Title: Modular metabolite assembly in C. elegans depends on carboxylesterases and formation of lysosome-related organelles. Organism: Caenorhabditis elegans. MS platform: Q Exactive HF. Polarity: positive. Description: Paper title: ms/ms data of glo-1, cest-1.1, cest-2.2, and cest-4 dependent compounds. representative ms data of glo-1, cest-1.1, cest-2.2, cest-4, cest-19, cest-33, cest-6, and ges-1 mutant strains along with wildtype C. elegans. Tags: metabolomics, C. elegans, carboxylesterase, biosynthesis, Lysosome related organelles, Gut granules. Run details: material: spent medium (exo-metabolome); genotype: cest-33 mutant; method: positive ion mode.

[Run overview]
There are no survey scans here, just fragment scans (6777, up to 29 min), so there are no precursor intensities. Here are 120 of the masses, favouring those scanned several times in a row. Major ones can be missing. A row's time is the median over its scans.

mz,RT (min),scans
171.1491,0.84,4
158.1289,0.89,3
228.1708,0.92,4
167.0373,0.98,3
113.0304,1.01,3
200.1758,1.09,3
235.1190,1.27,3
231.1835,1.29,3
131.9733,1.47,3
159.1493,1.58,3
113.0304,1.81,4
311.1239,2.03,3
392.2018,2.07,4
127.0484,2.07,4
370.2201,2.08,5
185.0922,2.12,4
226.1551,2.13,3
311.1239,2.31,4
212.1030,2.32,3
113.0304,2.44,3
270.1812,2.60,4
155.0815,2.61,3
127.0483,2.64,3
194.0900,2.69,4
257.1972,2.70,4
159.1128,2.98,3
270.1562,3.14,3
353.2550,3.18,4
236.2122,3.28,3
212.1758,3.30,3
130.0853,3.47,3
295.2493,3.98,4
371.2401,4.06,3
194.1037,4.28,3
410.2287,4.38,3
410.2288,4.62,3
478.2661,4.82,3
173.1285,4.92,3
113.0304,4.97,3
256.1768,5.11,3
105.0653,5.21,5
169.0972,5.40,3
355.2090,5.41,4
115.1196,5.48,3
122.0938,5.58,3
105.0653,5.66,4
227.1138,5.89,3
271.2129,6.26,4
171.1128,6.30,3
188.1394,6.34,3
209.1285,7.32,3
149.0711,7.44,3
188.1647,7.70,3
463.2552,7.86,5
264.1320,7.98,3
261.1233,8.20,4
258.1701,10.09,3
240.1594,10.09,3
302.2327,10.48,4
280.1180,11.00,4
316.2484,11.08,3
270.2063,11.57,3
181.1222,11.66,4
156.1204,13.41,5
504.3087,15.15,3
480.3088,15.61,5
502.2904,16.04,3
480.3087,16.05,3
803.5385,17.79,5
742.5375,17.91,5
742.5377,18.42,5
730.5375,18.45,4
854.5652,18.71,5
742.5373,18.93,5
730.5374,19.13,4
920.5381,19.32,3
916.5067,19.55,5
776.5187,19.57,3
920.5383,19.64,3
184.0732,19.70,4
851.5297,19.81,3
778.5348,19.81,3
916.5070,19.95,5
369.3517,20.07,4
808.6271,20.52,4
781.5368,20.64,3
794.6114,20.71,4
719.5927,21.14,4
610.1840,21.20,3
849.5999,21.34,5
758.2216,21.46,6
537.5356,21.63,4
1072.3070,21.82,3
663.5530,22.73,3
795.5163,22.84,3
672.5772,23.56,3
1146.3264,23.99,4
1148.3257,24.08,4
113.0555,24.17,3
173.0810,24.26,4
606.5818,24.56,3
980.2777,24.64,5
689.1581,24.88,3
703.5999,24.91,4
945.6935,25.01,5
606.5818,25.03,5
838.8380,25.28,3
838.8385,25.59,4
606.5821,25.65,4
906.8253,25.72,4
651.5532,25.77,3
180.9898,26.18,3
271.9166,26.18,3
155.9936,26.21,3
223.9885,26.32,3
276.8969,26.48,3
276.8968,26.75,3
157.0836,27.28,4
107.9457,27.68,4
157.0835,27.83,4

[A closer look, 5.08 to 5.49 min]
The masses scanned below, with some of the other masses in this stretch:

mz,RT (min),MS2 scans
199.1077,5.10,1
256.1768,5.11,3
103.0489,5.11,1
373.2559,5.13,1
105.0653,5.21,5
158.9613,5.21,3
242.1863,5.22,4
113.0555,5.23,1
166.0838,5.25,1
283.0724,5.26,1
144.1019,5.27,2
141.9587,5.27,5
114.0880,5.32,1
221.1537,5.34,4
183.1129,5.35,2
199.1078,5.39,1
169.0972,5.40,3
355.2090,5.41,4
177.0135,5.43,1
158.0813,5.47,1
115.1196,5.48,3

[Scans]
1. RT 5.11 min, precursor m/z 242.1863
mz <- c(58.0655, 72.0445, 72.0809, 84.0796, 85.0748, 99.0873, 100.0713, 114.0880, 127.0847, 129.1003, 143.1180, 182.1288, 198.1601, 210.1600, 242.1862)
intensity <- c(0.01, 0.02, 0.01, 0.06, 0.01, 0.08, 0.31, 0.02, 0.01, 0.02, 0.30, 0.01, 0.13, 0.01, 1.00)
Best ion formula, uncertain: C12H24N3O2+. This ion alone may not settle the call. (p = 0.86)

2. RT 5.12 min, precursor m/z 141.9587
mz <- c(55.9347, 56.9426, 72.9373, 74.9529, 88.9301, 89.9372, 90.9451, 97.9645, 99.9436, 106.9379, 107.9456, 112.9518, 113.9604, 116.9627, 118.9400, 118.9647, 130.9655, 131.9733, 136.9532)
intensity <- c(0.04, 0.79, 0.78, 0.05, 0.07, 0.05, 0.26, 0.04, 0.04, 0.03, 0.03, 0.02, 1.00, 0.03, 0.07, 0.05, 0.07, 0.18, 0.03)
Likely inorganic or metal-containing ion. (p = 0.80)

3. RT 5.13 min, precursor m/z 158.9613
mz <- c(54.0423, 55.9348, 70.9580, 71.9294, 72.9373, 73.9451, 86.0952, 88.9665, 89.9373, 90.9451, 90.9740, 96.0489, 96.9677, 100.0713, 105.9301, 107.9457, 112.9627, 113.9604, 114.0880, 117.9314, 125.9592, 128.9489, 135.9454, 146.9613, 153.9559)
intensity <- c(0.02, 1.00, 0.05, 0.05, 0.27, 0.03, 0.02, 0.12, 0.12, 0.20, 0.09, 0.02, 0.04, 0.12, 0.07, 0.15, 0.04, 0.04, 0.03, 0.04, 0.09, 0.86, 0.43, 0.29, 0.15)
Likely salt cluster ion. (p = 0.80)

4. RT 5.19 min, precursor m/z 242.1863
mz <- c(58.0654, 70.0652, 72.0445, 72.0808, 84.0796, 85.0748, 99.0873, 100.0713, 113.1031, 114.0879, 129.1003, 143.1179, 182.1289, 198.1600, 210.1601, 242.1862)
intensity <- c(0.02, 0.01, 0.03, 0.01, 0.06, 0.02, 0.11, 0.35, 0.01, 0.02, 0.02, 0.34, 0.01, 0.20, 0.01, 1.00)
Best ion formula, uncertain: C12H24N3O2+. This ion alone may not settle the call. (p = 0.80)

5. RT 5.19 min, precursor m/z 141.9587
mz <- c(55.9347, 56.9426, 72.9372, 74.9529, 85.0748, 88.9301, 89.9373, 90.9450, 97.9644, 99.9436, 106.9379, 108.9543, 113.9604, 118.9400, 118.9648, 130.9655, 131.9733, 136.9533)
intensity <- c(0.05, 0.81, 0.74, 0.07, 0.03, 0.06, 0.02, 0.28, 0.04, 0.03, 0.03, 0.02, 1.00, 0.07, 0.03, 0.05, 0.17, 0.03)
Likely inorganic or metal-containing ion. (p = 0.80)

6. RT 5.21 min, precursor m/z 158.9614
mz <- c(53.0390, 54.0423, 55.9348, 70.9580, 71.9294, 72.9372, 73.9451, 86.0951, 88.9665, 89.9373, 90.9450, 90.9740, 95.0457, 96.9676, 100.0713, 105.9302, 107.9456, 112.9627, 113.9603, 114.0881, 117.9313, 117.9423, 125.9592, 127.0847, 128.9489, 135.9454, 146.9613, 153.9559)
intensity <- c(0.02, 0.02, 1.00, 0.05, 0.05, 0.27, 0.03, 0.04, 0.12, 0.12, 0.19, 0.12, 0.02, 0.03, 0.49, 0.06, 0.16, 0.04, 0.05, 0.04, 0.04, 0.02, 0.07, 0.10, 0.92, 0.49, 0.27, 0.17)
Likely salt cluster ion. (p = 0.80)

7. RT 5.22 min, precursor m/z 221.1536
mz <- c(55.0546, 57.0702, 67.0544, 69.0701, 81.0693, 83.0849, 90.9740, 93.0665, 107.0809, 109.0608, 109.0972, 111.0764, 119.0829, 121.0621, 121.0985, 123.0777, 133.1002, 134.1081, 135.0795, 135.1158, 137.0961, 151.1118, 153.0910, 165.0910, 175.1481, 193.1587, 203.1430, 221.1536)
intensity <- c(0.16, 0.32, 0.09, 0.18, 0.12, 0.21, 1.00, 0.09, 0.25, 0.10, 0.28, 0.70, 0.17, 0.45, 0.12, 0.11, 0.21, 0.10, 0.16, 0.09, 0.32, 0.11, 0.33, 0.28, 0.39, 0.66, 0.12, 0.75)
Fragment formulas: 193.1587 C13H21O+, 175.1481 C13H19+. Ion C14H21O2+, likely [M+H]+ of C14H20O2; structure open. (p = 0.78).
Structure candidates for C14H20O2 [M+H]+, most likely first: 2,6-Di-tert-butyl-1,4-benzoquinone, CC(C)(C)C1=CC(=O)C=C(C(C)(C)C)C1=O (0.22) | 3,5-Di-tert-butyl-o-benzoquinone, CC(C)(C)C1=CC(=O)C(=O)C(C(C)(C)C)=C1 (0.07) | CC(C)(C)C1=CC(=O)C(C(C)(C)C)=CC1=O (0.05) | not listed (0.66)

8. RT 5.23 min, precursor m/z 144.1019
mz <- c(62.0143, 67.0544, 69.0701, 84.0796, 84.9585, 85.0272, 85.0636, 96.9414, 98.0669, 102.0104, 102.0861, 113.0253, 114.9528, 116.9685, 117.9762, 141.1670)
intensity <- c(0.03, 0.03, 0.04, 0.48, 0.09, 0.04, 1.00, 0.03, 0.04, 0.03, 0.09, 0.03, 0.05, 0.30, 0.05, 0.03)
Composition C7H14NO2+; not identified further. This scan alone may not settle the call. (p = 0.98)

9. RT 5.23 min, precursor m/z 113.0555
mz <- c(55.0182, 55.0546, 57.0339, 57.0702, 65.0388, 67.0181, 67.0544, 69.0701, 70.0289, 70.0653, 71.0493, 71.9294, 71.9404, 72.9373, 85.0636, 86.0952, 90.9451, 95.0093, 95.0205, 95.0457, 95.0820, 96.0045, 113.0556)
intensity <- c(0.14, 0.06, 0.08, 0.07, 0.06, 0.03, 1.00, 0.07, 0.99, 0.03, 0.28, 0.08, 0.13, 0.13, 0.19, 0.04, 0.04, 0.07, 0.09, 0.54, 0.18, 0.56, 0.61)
Neutral losses: H2O to 95.0457.

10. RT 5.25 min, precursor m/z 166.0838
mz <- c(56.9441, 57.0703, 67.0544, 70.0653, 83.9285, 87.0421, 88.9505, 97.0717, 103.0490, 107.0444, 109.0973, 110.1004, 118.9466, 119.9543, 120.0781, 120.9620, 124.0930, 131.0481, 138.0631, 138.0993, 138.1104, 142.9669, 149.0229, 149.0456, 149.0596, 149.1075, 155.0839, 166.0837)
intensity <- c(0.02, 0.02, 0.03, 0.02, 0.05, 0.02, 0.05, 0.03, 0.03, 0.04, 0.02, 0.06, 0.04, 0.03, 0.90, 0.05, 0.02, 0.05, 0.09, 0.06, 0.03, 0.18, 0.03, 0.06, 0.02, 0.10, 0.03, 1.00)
Best ion formula, uncertain: C7H13NNaO2+. This scan alone may not settle the call. (p = 0.72)

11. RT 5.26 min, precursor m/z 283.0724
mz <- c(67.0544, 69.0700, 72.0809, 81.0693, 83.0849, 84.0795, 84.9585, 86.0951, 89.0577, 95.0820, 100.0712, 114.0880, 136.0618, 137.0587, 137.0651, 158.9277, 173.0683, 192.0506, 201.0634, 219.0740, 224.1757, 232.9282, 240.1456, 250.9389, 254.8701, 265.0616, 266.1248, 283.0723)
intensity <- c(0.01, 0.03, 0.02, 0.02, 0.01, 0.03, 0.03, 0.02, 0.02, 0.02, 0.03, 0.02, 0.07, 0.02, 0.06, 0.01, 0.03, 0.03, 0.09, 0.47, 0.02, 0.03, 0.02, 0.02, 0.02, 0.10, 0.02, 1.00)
Neutral losses: H2O to 265.0616. Small ions: 69.0700 C5H9+.

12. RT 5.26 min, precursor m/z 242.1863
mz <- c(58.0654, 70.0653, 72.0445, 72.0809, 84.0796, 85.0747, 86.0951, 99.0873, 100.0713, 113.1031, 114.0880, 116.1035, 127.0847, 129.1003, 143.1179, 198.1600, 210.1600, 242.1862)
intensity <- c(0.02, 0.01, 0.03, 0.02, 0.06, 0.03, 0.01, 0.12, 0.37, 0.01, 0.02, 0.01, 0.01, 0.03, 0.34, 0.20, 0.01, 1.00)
Best ion formula, uncertain: C12H24N3O2+. This ion alone may not settle the call. (p = 0.82)

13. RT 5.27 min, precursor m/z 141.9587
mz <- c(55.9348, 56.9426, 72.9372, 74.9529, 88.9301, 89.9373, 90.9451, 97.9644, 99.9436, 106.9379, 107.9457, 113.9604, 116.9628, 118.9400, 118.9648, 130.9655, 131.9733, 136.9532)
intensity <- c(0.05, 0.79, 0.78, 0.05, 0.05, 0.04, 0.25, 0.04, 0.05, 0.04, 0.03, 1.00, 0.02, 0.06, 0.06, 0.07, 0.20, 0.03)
Likely inorganic or metal-containing ion. (p = 0.80)

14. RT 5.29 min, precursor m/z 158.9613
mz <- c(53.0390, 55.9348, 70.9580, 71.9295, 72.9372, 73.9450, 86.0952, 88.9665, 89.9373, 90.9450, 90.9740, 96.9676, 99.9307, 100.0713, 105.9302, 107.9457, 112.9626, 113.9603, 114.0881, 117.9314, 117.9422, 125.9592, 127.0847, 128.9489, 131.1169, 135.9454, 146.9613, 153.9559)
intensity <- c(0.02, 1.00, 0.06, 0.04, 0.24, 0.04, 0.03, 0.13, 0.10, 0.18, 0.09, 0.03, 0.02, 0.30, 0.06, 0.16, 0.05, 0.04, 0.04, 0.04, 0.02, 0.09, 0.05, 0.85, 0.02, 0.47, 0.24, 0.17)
Likely salt cluster ion. (p = 0.80)

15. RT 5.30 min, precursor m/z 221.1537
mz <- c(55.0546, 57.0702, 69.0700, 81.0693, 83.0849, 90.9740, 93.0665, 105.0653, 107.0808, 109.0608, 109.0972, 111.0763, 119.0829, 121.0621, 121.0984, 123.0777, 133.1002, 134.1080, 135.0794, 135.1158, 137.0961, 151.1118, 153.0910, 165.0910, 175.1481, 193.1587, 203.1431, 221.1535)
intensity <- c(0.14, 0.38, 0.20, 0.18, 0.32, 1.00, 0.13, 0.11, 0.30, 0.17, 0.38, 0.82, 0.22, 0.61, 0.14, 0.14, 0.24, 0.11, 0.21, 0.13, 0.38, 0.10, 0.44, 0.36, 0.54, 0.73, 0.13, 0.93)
Ion C14H21O2+, likely [M+H]+ of C14H20O2; structure open. (p = 0.78).
Structure candidates for C14H20O2 [M+H]+, most likely first: 2,6-Di-tert-butyl-1,4-benzoquinone, CC(C)(C)C1=CC(=O)C=C(C(C)(C)C)C1=O (0.22) | 3,5-Di-tert-butyl-o-benzoquinone, CC(C)(C)C1=CC(=O)C(=O)C(C(C)(C)C)=C1 (0.07) | CC(C)(C)C1=CC(=O)C(C(C)(C)C)=CC1=O (0.05) | not listed (0.66)

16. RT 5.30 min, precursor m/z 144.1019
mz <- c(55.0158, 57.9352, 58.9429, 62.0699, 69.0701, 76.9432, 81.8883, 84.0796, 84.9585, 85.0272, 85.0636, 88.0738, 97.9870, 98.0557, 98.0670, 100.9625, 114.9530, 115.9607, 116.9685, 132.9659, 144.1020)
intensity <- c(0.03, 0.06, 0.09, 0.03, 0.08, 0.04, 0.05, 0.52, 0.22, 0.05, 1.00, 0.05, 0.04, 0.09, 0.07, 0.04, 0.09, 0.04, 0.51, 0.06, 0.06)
Composition C7H14NO2+; not identified further. This scan alone may not settle the call. (p = 0.98)

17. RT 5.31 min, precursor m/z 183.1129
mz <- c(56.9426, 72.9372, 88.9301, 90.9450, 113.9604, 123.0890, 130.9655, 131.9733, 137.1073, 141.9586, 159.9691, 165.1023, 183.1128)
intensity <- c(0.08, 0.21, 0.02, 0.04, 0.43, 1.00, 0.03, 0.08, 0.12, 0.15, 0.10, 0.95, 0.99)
Fragment formulas: 165.1023 C9H13N2O+, 137.1073 C8H13N2+. Best ion formula, uncertain: C9H15N2O2+.

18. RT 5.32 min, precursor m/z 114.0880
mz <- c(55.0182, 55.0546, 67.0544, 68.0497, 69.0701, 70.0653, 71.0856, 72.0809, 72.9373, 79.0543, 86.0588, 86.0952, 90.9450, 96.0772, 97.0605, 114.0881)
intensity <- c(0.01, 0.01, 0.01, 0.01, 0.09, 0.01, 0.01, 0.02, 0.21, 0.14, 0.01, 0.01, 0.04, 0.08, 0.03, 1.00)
Neutral losses: NH3 to 97.0605, H2O to 96.0772.

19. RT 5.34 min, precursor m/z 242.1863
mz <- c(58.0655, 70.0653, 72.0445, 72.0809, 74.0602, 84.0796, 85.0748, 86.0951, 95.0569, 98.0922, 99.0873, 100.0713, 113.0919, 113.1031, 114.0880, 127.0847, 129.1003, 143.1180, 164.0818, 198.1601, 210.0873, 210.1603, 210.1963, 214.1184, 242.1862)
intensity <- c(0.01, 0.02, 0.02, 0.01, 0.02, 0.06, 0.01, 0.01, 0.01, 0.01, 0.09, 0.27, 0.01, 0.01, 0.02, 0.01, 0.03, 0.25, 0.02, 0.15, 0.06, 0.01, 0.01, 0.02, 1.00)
Best ion formula, uncertain: C12H24N3O2+. This ion alone may not settle the call. (p = 0.53)

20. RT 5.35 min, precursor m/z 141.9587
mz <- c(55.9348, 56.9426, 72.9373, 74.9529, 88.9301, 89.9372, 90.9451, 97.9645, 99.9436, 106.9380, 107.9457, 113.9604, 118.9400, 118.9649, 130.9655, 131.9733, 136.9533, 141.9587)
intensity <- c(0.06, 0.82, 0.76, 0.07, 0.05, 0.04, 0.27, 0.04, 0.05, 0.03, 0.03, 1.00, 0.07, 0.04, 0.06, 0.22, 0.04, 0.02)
Likely inorganic or metal-containing ion. (p = 0.80)

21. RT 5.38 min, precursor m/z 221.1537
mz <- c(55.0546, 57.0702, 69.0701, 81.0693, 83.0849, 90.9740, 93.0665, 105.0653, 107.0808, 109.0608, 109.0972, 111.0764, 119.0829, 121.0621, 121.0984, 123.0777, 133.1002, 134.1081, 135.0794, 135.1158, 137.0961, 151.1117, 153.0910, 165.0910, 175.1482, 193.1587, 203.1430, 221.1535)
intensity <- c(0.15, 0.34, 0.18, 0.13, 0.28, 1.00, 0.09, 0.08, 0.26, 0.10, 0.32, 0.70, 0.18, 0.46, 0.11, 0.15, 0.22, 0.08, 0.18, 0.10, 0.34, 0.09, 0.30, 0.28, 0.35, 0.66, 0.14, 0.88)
Ion C14H21O2+, likely [M+H]+ of C14H20O2; structure open. (p = 0.77).
Structure candidates for C14H20O2 [M+H]+, most likely first: 2,6-Di-tert-butyl-1,4-benzoquinone, CC(C)(C)C1=CC(=O)C=C(C(C)(C)C)C1=O (0.22) | 3,5-Di-tert-butyl-o-benzoquinone, CC(C)(C)C1=CC(=O)C(=O)C(C(C)(C)C)=C1 (0.07) | CC(C)(C)C1=CC(=O)C(C(C)(C)C)=CC1=O (0.05) | not listed (0.66)

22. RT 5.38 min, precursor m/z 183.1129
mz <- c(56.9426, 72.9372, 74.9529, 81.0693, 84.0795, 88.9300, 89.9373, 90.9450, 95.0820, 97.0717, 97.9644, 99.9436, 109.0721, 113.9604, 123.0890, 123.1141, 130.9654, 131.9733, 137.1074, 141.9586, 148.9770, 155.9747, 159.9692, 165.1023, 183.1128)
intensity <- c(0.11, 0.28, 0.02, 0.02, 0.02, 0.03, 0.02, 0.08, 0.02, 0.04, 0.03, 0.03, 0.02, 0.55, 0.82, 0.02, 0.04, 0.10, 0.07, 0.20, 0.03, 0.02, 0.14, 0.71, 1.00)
Best ion formula, uncertain: C9H15N2O2+. Much of the strong signal is not assigned to this ion.

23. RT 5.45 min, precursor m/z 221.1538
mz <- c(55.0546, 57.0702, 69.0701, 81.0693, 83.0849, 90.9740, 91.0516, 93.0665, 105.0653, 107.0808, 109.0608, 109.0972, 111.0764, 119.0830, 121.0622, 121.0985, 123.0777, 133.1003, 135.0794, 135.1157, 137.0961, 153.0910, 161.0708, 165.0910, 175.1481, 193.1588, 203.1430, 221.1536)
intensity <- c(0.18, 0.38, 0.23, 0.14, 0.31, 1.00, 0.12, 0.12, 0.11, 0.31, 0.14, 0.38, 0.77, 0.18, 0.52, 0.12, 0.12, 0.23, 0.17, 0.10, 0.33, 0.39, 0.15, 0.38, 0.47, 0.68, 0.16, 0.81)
Peaks explained: 193.1588 C13H21O+, 175.1481 C13H19+. Ion C14H21O2+, likely [M+H]+ of C14H20O2; structure open. (p = 0.78).
Structure candidates for C14H20O2 [M+H]+, most likely first: 2,6-Di-tert-butyl-1,4-benzoquinone, CC(C)(C)C1=CC(=O)C=C(C(C)(C)C)C1=O (0.22) | 3,5-Di-tert-butyl-o-benzoquinone, CC(C)(C)C1=CC(=O)C(=O)C(C(C)(C)C)=C1 (0.07) | CC(C)(C)C1=CC(=O)C(C(C)(C)C)=CC1=O (0.05) | not listed (0.66)

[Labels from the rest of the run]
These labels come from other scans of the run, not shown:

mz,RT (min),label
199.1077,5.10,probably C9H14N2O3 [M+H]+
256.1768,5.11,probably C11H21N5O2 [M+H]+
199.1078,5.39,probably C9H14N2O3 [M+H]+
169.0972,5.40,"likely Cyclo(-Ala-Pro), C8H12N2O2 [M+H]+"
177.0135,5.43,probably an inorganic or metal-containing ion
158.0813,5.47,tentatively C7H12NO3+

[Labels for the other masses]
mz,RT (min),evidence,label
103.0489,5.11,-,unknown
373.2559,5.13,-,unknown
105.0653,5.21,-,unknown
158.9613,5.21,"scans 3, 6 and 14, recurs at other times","probably a salt cluster ion (perhaps background, or a peak's tail)"
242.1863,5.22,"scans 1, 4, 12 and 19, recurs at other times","tentatively C12H24N3O2+ (perhaps background, or a peak's tail)"
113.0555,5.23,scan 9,unknown
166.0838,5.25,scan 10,tentatively C7H13NNaO2+
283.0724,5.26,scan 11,unknown
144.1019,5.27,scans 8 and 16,probably C7H14NO2+
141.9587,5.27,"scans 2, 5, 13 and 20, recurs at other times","probably an inorganic or metal-containing ion (perhaps background, or a peak's tail)"
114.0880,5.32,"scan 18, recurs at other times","unknown (perhaps background, or a peak's tail)"
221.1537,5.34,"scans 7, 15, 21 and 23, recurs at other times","probably C14H20O2 [M+H]+ (perhaps background, or a peak's tail)"
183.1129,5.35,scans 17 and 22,tentatively C9H15N2O2+
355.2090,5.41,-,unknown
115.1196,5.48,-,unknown